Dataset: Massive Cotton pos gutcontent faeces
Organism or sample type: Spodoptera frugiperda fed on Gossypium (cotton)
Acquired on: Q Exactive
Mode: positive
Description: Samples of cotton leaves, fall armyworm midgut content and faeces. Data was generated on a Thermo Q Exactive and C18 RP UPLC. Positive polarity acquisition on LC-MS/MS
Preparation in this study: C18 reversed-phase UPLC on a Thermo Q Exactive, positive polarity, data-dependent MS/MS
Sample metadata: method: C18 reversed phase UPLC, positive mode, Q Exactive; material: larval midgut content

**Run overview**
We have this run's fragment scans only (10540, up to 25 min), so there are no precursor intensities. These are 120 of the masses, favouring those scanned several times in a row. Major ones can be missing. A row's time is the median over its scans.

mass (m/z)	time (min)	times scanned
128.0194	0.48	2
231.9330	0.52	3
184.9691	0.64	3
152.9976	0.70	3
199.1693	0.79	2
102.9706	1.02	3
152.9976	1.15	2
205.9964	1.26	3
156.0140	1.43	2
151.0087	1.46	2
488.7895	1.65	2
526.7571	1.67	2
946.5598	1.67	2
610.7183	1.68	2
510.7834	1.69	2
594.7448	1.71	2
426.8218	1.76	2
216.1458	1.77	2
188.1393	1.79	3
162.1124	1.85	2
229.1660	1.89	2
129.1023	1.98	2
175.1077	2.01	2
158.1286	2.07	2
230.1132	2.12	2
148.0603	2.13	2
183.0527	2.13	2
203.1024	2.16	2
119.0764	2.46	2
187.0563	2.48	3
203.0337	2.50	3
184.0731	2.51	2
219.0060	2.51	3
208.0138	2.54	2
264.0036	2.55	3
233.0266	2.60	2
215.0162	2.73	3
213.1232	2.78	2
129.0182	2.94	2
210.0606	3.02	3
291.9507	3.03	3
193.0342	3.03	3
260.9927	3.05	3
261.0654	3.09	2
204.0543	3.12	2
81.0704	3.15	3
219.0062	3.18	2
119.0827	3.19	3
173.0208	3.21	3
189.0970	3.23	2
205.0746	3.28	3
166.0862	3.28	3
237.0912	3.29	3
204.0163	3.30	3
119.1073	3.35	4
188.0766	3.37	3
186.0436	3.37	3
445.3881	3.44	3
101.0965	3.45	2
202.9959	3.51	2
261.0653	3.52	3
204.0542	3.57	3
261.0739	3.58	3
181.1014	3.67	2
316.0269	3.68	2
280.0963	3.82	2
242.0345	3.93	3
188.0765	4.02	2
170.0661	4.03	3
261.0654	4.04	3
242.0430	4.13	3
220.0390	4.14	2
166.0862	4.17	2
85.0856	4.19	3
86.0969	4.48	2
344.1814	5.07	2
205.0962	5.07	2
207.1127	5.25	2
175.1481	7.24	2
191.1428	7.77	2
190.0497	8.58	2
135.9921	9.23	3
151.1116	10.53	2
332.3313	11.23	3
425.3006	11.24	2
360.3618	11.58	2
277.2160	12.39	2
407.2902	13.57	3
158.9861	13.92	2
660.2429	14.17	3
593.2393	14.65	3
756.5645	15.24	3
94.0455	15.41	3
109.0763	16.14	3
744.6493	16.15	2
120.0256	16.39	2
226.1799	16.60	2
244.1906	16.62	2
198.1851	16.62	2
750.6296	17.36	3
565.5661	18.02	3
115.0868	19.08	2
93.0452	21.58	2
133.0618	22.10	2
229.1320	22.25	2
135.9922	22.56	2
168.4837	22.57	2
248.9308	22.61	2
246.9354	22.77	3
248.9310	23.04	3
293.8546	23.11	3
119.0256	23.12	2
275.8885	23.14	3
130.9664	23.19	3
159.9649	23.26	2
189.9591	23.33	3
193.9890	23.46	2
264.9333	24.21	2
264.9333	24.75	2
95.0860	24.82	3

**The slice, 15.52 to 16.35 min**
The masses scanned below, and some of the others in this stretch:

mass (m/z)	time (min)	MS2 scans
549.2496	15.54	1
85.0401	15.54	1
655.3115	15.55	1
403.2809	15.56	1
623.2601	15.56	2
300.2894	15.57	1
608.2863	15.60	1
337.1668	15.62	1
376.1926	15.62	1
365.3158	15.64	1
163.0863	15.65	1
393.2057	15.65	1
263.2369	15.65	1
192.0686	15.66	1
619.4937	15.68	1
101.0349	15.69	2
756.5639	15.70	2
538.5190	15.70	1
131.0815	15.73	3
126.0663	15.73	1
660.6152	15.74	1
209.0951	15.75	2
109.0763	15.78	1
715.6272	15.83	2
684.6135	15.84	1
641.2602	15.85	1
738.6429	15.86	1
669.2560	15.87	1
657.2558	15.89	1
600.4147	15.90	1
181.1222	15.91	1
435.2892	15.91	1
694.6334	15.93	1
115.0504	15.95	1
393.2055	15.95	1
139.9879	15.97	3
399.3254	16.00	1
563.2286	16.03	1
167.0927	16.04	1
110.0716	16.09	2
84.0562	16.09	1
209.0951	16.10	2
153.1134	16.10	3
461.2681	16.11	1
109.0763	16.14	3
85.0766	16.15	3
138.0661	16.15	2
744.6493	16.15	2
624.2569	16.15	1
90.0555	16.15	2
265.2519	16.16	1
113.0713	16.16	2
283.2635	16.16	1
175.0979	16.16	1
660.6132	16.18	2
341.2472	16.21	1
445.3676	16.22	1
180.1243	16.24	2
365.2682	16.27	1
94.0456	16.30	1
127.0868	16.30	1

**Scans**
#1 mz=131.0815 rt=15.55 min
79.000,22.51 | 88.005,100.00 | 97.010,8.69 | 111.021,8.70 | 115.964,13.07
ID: Tentative composition C5H11N2O2+. This ion alone may not settle the call. Much of the strong signal is not assigned to this ion.

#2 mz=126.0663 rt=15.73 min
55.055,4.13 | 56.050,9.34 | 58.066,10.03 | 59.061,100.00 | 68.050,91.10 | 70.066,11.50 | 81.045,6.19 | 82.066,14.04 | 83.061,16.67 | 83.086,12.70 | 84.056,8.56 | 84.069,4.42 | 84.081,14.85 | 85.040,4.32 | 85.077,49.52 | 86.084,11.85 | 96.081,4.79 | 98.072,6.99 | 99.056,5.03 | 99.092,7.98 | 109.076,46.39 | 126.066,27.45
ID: Likely formula C5H7N3O ([M+H]+, ion C5H8N3O+).
Peak formulas, by exact mass:
  55.055 = C4H7+ (CHN3O lost)
  56.050 = C3H6N+ (C2H2N2O lost)
  58.066 = C3H8N+ (C2N2O lost)
  59.061 = C2H7N2+ (C3HNO lost)
  68.050 = C4H6N+ (CH2N2O lost)
  70.066 = C4H8N+ (CN2O lost)
  81.045 = C4H5N2+ (CH3NO lost)
  83.061 = C4H7N2+ (HNCO lost)
  84.056 = C3H6N3+ (C2H2O lost)
  85.040 = C3H5N2O+ (C2H3N lost)
  98.072 = C4H8N3+ (CO lost)
  99.056 = C4H7N2O+ (HCN lost)
  126.066 = C5H8N3O+ (precursor)

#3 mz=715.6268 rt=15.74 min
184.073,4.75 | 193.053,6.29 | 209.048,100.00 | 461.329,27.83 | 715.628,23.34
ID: Formula candidates: C45H84N2O2P+, score 0.46; C43H87O5S+, score 0.18. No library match.

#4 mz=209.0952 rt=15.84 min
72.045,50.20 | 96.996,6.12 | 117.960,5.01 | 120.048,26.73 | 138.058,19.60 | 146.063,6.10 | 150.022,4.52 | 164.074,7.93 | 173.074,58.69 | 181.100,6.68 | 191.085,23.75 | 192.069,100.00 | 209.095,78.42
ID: Tentative composition C7H17N2O3S+. This spectrum alone may not be enough to confirm it.
Peak formulas, by exact mass:
  72.045 = C3H6NO+
  96.996 = CH5O3S+
  120.048 = C4H10NOS+ (C3H7NO2 lost)
  138.058 = C4H12NO2S+ (C3H5NO lost)
  146.063 = C6H12NOS+ (CH5NO2 lost)
  150.022 = C4H8NO3S+ (C3H9N lost)
  164.074 = C6H14NO2S+ (CH3NO lost)
  173.074 = C7H13N2OS+ (2 H2O lost)
  181.100 = C6H17N2O2S+ (CO lost)
  191.085 = C7H15N2O2S+ (H2O lost)
  192.069 = C7H14NO3S+ (NH3 lost)
  209.095 = C7H17N2O3S+ (precursor)

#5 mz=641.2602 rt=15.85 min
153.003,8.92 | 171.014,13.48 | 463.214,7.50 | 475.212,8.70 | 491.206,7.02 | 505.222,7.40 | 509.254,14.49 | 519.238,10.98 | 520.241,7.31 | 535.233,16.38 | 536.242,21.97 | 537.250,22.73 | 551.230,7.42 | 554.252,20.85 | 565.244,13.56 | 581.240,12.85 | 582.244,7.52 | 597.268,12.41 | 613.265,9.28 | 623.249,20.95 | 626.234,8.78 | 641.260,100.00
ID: Likely formula C35H36N4O8 ([M+H]+, ion C35H37N4O8+).

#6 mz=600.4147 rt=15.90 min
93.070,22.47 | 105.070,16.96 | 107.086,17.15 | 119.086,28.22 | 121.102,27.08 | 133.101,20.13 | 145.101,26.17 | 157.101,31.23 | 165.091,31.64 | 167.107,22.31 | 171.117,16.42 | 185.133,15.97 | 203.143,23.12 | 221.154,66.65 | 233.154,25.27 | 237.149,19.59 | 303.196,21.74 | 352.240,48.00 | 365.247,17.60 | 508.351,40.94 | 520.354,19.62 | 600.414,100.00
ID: By mass alone: 171.117 C13H15+, 157.101 C12H13+, 145.101 C11H13+, 133.101 C10H13+, 121.102 C9H13+, 119.086 C9H11+, 107.086 C8H11+, 105.070 C8H9+, 93.070 C7H9+. No formula scored well. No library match.

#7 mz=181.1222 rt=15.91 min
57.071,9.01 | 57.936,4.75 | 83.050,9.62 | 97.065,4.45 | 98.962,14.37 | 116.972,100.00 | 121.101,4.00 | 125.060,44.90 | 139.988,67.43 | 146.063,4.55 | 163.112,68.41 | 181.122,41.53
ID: Likely formula C11H16O2 ([M+H]+, ion C11H17O2+). Much of the strong signal is not assigned to this ion.

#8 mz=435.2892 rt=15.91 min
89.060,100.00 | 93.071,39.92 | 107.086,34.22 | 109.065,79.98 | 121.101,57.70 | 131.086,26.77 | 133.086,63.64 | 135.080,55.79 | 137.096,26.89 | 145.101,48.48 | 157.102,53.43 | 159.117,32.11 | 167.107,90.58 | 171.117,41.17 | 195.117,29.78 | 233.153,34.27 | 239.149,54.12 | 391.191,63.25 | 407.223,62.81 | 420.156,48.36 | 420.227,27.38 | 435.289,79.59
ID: Tentative composition C29H39O3+.
Peak formulas, by exact mass:
  93.071 = C7H9+
  107.086 = C8H11+
  109.065 = C7H9O+
  121.101 = C9H13+
  131.086 = C10H11+
  135.080 = C9H11O+
  137.096 = C9H13O+
  145.101 = C11H13+
  157.102 = C12H13+
  159.117 = C12H15+
  167.107 = C10H15O2+
  171.117 = C13H15+
  195.117 = C15H15+
  435.289 = C29H39O3+ (precursor)

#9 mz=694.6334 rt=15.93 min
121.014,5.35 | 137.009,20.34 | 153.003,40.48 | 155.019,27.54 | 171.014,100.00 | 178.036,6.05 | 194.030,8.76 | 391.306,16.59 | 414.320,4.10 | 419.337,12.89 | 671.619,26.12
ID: Tentative composition C43H84NO5+. Much of the strong signal is not assigned to this ion.

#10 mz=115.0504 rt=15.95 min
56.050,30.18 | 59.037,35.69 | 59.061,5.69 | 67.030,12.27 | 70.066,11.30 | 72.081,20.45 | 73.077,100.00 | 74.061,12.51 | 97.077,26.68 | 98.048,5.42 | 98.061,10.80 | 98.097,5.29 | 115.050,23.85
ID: Tentative composition C4H7N2O2+. Much of the strong signal is not assigned to this ion.

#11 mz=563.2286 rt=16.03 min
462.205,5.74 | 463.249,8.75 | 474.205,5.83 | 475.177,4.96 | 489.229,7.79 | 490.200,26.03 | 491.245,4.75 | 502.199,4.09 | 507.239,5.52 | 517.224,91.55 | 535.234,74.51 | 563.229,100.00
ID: Neutral losses: CO to 535.234, CH2O2 to 517.224. Formula candidates: C32H35O9+, score 0.84. Top candidate: [M+H]+ of C32H34O9. If C32H35O9+: fragment formulas: 535.234 C31H35O8+, 517.224 C31H33O7+, 507.239 C30H35O7+, 491.245 C30H35O6+, 489.229 C30H33O6+, 475.177 C28H27O7+, 463.249 C29H35O5+. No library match.

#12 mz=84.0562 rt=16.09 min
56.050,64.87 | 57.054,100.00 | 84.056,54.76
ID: Likely formula C3H5N3 ([M+H]+, ion C3H6N3+).

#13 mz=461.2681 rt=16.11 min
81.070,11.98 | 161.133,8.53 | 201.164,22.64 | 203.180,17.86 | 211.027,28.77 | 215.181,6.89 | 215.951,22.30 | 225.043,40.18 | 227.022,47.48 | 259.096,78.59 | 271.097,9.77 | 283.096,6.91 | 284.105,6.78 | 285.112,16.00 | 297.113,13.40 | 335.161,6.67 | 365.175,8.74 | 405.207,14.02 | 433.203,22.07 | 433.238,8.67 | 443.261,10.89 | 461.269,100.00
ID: Neutral losses: C2H4 to 433.238, C4H8 to 405.207. By mass alone: 161.133 C12H17+, 81.070 C6H9+. No formula scored well. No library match.

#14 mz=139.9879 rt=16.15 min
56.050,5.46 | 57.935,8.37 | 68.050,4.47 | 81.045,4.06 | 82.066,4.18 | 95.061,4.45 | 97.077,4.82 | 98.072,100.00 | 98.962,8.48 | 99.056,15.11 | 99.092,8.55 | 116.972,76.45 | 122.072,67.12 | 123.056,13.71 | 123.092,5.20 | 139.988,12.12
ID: Reads as inorganic or metal-containing ion. A better scan would help confirm this.

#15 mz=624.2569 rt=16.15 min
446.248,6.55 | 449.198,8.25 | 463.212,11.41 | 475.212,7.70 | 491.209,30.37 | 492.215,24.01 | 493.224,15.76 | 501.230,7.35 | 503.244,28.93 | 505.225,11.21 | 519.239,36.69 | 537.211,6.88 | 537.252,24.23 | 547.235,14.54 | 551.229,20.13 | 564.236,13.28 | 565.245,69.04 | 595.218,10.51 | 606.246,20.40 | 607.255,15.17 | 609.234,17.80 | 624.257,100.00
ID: Neutral losses: C5H8O4 to 492.215. Formula candidates: C35H39NNaO8+, score 0.30. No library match.

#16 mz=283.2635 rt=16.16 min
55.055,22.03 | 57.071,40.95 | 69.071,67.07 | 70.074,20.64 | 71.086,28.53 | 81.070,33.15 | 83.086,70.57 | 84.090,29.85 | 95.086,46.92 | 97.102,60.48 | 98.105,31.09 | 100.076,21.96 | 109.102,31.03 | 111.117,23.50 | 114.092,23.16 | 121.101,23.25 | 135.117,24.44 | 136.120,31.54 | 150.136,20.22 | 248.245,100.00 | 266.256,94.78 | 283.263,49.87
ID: The ion is C18H35O2+.

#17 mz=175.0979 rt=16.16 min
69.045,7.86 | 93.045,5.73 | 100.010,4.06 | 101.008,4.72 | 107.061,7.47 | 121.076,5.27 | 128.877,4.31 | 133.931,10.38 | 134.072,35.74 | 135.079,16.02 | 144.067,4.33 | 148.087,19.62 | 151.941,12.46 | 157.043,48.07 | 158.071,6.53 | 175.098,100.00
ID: Tentative composition C9H11N4+.
Peak formulas, by exact mass:
  69.045 = C3H5N2+
  93.045 = C5H5N2+ (C4H6N2 lost)
  107.061 = C6H7N2+ (C3H4N2 lost)
  121.076 = C7H9N2+ (C2H2N2 lost)
  134.072 = C7H8N3+ (C2H3N lost)
  135.079 = C7H9N3+•
  148.087 = C8H10N3+ (HCN lost)
  158.071 = C9H8N3+ (NH3 lost)
  175.098 = C9H11N4+ (precursor)

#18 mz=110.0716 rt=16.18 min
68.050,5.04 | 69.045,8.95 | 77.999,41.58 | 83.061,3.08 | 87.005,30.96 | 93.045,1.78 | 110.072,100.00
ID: Tentative composition C5H8N3+. A better scan would help confirm this.

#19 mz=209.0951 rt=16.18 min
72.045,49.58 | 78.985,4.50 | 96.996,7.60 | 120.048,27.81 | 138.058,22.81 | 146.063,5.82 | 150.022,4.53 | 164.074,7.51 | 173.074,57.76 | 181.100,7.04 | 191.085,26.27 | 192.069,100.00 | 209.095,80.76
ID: Tentative composition C7H17N2O3S+. This spectrum alone may not be enough to confirm it.
Peak formulas, by exact mass:
  72.045 = C3H6NO+
  78.985 = CH3O2S+
  96.996 = CH5O3S+
  120.048 = C4H10NOS+ (C3H7NO2 lost)
  138.058 = C4H12NO2S+ (C3H5NO lost)
  146.063 = C6H12NOS+ (CH5NO2 lost)
  150.022 = C4H8NO3S+ (C3H9N lost)
  164.074 = C6H14NO2S+ (CH3NO lost)
  173.074 = C7H13N2OS+ (2 H2O lost)
  181.100 = C6H17N2O2S+ (CO lost)
  191.085 = C7H15N2O2S+ (H2O lost)
  192.069 = C7H14NO3S+ (NH3 lost)
  209.095 = C7H17N2O3S+ (precursor)

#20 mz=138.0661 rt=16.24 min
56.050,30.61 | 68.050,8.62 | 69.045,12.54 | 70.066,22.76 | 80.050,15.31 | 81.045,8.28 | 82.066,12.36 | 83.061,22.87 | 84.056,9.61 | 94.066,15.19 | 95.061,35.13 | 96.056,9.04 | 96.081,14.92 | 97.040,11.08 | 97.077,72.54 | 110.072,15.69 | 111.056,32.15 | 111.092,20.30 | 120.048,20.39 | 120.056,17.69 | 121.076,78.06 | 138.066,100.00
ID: Likely formula C6H7N3O ([M+H]+, ion C6H8N3O+).
Peak formulas, by exact mass:
  56.050 = C3H6N+ (C3H2N2O lost)
  68.050 = C4H6N+ (C2H2N2O lost)
  69.045 = C3H5N2+ (C3H3NO lost)
  70.066 = C4H8N+ (C2N2O lost)
  80.050 = C5H6N+ (CH2N2O lost)
  81.045 = C4H5N2+ (C2H3NO lost)
  82.066 = C5H8N+ (CN2O lost)
  83.061 = C4H7N2+ (C2HNO lost)
  84.056 = C3H6N3+ (C3H2O lost)
  95.061 = C5H7N2+ (HNCO lost)
  96.056 = C4H6N3+ (C2H2O lost)
  97.040 = C4H5N2O+ (C2H3N lost)
  110.072 = C5H8N3+ (CO lost)
  111.056 = C5H7N2O+ (HCN lost)
  120.056 = C6H6N3+ (H2O lost)
  138.066 = C6H8N3O+ (precursor)

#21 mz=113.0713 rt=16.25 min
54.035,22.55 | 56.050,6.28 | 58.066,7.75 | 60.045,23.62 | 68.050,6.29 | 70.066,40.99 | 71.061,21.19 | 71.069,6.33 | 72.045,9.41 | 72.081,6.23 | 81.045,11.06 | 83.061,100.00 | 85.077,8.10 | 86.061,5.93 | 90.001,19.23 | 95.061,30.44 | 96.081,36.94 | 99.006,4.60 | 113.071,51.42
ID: Likely formula C5H8N2O ([M+H]+, ion C5H9N2O+).
Ranked candidates for C5H8N2O [M+H]+:
  3-(2-oxoethylamino)propanenitrile, N#CCCNCC=O, p=0.13
  2H-pyrimidin-1-ylmethanol, OCN1C=CC=NC1, p=0.09
  none of these, p=0.78
Peak formulas, by exact mass:
  54.035 = C3H4N+ (C2H5NO lost)
  56.050 = C3H6N+ (C2H3NO lost)
  58.066 = C3H8N+ (C2HNO lost)
  60.045 = C2H6NO+ (C3H3N lost)
  68.050 = C4H6N+ (CH3NO lost)
  70.066 = C4H8N+ (HNCO lost)
  71.061 = C3H7N2+ (C2H2O lost)
  72.045 = C3H6NO+ (C2H3N lost)
  81.045 = C4H5N2+ (CH4O lost)
  83.061 = C4H7N2+ (CH2O lost)
  85.077 = C4H9N2+ (CO lost)
  86.061 = C4H8NO+ (HCN lost)
  95.061 = C5H7N2+ (H2O lost)
  113.071 = C5H9N2O+ (precursor)

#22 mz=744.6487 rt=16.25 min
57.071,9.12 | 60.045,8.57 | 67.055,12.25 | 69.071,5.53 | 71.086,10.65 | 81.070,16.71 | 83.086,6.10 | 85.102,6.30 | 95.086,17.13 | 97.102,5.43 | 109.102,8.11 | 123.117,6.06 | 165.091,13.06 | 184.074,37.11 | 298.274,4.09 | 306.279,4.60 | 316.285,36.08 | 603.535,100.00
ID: By mass alone: 123.117 C9H15+, 109.102 C8H13+, 97.102 C7H13+, 95.086 C7H11+, 85.102 C6H13+, 83.086 C6H11+, 81.070 C6H9+, 71.086 C5H11+, 69.071 C5H9+, 67.055 C5H7+, 60.045 C2H6NO+, 57.071 C4H9+. No formula scored well. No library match.

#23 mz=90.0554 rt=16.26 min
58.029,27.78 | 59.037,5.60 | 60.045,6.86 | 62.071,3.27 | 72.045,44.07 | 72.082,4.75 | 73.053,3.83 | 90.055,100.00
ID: Likely formula C3H7NO2 ([M+H]+, ion C3H8NO2+).
Ranked candidates for C3H7NO2 [M+H]+:
  Alanine, CC(N)C(=O)O, p=0.22
  methoxyacetamide, COCC(N)=O, p=0.03
  2-aminocyclopropane-1,1-diol, NC1CC1(O)O, p=0.03
  none of these, p=0.72
Peak formulas, by exact mass:
  58.029 = C2H4NO+ (CH4O lost)
  60.045 = C2H6NO+ (CH2O lost)
  72.045 = C3H6NO+ (H2O lost)
  90.055 = C3H8NO2+ (precursor)

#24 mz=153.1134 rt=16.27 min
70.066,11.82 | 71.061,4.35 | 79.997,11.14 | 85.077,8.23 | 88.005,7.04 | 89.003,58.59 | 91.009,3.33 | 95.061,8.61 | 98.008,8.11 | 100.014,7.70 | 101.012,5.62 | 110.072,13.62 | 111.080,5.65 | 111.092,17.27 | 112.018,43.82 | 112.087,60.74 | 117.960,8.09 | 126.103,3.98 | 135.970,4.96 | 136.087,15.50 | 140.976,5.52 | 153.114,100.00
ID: The ion is C7H13N4+.

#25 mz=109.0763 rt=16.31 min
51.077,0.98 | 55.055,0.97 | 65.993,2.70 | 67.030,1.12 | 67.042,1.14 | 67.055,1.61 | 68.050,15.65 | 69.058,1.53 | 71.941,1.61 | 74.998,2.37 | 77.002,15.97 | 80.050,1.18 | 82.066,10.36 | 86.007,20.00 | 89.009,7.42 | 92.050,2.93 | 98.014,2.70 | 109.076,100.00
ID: Tentative composition C6H9N2+. This spectrum alone may not be enough to confirm it.

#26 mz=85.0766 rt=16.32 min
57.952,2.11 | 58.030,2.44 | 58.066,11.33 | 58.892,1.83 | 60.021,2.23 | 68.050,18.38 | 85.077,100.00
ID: Likely formula C4H8N2 ([M+H]+, ion C4H9N2+).
Peak formulas, by exact mass:
  58.066 = C3H8N+ (HCN lost)
  68.050 = C4H6N+ (NH3 lost)
  85.077 = C4H9N2+ (precursor)

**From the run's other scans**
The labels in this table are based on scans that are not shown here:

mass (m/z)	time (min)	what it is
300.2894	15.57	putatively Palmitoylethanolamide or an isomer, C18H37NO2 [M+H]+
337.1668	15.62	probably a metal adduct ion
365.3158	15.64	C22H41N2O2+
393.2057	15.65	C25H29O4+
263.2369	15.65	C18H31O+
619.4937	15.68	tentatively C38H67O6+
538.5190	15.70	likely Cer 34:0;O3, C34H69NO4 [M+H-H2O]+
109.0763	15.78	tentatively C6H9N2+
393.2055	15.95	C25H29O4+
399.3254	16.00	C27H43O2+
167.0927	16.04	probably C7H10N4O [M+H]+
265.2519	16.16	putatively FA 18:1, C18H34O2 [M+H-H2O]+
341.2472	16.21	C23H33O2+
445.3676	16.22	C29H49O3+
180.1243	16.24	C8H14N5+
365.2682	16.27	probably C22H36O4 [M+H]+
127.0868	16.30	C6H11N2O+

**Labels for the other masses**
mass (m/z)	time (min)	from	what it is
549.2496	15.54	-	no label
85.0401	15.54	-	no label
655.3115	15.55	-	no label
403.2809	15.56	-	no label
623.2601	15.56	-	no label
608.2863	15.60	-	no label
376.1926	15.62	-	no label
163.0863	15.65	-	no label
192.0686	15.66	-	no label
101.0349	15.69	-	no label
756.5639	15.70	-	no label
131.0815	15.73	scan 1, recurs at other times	tentatively C5H11N2O2+ (the spectrum may be mixed) (perhaps background, or a peak's tail)
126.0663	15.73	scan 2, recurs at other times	probably C5H7N3O [M+H]+ (perhaps background, or a peak's tail)
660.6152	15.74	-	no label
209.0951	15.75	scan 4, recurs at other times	tentatively C7H17N2O3S+ (perhaps background, or a peak's tail)
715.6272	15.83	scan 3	no label
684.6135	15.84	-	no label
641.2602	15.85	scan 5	probably C35H36N4O8 [M+H]+
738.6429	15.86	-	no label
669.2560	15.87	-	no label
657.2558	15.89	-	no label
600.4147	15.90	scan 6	no label
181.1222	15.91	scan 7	probably C11H16O2 [M+H]+ (the spectrum may be mixed)
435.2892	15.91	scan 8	tentatively C29H39O3+
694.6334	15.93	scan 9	tentatively C43H84NO5+ (the spectrum may be mixed)
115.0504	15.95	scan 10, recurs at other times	tentatively C4H7N2O2+ (the spectrum may be mixed) (perhaps background, or a peak's tail)
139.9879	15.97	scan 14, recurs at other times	probably an inorganic or metal-containing ion (perhaps background, or a peak's tail)
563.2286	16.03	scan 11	no label
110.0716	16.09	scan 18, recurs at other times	tentatively C5H8N3+ (perhaps background, or a peak's tail)
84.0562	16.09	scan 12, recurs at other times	probably C3H5N3 [M+H]+ (perhaps background, or a peak's tail)
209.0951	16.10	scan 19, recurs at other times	tentatively C7H17N2O3S+ (perhaps background, or a peak's tail)
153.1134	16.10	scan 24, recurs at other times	probably C7H13N4+ (perhaps background, or a peak's tail)
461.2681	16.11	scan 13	no label
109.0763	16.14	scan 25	tentatively C6H9N2+
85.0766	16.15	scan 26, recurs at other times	probably C4H8N2 [M+H]+ (perhaps background, or a peak's tail)
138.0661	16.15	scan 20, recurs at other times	probably C6H7N3O [M+H]+ (perhaps background, or a peak's tail)
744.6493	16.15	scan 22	no label
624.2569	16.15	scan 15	no label
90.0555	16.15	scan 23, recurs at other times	probably C3H7NO2 [M+H]+ (perhaps background, or a peak's tail)
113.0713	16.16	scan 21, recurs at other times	probably C5H8N2O [M+H]+ (perhaps background, or a peak's tail)
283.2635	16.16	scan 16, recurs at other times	probably C18H35O2+ (perhaps background, or a peak's tail)
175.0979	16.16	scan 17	tentatively C9H11N4+
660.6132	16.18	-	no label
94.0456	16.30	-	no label